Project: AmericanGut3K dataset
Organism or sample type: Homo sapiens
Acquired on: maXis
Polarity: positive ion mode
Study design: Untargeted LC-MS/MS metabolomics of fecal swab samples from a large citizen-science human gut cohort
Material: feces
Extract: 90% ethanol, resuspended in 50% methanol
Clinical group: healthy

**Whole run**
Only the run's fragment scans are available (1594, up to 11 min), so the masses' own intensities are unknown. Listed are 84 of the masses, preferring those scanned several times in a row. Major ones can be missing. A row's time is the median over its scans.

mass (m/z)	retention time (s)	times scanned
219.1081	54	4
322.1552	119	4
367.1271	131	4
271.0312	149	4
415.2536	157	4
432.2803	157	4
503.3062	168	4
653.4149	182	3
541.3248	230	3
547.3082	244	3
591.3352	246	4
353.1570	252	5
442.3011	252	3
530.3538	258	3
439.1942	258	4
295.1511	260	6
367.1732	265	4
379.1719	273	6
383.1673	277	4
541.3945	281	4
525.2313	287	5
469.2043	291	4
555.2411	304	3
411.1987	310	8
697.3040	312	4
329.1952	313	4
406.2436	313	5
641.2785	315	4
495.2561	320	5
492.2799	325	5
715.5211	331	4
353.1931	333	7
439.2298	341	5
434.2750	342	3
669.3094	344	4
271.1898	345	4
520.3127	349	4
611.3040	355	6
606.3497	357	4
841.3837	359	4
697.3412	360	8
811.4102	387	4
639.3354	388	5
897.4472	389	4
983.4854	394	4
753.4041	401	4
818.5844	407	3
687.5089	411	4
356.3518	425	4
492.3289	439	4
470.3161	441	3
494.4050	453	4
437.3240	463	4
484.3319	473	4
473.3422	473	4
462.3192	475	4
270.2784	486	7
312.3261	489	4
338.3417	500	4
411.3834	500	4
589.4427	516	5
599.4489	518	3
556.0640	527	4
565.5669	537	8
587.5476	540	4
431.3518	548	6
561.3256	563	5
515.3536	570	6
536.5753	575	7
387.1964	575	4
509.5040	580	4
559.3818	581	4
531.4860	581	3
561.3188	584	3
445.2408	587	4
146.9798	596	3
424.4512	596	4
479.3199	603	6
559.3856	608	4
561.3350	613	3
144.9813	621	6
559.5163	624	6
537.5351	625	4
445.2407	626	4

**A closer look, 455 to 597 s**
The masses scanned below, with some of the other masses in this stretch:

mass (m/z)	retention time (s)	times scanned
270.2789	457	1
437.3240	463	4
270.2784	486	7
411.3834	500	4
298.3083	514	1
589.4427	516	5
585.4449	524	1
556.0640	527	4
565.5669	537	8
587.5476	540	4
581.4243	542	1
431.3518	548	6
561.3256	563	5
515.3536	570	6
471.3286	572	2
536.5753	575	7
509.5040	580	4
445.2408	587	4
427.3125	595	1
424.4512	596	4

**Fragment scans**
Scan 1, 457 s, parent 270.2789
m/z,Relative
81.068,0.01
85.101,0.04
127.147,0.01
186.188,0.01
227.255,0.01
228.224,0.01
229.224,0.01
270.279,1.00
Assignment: Composition C17H36NO+; not identified further.
Peak formulas, by exact mass:
- 270.279 = C17H36NO+ precursor
- 127.147 = C9H19+ loss of C8H17NO
- 85.101 = C6H13+ loss of C11H23NO

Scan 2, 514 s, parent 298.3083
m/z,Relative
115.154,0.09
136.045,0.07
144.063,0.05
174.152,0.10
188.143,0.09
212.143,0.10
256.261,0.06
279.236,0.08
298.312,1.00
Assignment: Tentative composition C19H40NO+. A better scan would help confirm this.

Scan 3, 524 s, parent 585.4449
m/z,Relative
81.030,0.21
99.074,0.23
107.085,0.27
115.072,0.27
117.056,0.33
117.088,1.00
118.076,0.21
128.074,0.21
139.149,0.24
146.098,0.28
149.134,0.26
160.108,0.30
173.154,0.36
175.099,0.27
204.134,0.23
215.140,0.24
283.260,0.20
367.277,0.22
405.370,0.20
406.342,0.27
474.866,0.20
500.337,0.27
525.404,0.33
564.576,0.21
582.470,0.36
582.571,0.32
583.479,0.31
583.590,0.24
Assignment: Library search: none. Formula: undetermined. Low-mass fragments fit 173.154 C10H21O2+, 107.085 C8H11+.

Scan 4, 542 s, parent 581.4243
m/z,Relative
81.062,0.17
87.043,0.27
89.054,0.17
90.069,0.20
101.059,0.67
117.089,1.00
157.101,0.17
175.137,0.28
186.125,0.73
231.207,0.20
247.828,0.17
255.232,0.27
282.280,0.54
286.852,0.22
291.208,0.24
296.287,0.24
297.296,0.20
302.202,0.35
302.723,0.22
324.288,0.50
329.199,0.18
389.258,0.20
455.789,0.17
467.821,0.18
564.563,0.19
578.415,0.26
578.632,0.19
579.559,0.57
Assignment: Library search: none. Formula: undetermined. Low-mass fragments fit 157.101 C12H13+, 87.043 C4H7O2+.

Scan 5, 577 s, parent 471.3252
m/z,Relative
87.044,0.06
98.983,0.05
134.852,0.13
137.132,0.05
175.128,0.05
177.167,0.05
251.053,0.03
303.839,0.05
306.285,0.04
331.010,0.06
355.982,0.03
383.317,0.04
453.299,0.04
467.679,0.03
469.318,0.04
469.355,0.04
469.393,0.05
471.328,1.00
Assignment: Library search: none. Formula: undetermined. Low-mass fragments fit 137.132 C10H17+, 87.044 C4H7O2+.

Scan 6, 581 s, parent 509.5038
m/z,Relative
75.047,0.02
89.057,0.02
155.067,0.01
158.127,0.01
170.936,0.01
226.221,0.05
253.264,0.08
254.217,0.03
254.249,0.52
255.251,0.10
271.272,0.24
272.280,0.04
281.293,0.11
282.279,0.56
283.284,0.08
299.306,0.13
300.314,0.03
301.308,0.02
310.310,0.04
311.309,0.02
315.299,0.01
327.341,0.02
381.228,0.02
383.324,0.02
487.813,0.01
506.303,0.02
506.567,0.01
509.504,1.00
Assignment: C32H65N2O2+; most likely C32H64N2O2 as [M+H]+. No structure assigned. Class: Fatty Acyls.
Candidates for C32H64N2O2 [M+H]+, with the chance of each:
- N-[2-(tetradecanoylamino)ethyl]hexadecanamide, CCCCCCCCCCCCCCCC(=O)NCCNC(=O)CCCCCCCCCCCCC (0.50)
- none of these (0.50)
Peak formulas, by exact mass:
- 509.504 = C32H65N2O2+ precursor
- 310.310 = C20H40NO+ loss of C12H25NO
- 299.306 = C18H39N2O+
- 282.279 = C18H36NO+
- 281.293 = C18H37N2+
- 271.272 = C16H35N2O+
- 254.249 = C16H32NO+
- 253.264 = C16H33N2+

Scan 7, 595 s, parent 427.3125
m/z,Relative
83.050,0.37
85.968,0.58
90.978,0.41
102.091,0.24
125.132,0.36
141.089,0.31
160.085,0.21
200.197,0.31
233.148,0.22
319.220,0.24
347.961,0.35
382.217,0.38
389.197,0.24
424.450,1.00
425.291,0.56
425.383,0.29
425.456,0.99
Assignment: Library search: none. Formula: undetermined. Low-mass fragments fit 125.132 C9H17+, 102.091 C5H12NO+, 83.050 C5H7O+.

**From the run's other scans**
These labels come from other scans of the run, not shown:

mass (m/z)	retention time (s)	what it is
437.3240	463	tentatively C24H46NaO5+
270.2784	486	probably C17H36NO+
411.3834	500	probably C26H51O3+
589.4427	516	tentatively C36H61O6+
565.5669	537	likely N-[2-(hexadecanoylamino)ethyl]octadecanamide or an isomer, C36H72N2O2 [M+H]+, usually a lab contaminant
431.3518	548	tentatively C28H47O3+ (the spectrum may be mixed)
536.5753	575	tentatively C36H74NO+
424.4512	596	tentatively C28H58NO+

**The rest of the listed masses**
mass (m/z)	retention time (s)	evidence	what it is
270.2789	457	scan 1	C17H36NO+
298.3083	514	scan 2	tentatively C19H40NO+
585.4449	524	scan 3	unknown
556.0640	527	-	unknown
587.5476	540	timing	probably [M+Na]+ of the molecule that gives 565.5669 (likely N-[2-(hexadecanoylamino)ethyl]octadecanamide or an isomer), usually a lab contaminant
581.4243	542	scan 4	unknown
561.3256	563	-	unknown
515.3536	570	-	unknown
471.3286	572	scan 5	unknown
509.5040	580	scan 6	probably C32H64N2O2 [M+H]+
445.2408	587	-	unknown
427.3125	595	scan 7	unknown

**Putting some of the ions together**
- At 537 s, 2 masses probably come from one molecule, likely N-[2-(hexadecanoylamino)ethyl]octadecanamide or an isomer (C36H72N2O2), usually a lab contaminant: 565.5669 [M+H]+ and 587.5476 [M+Na]+.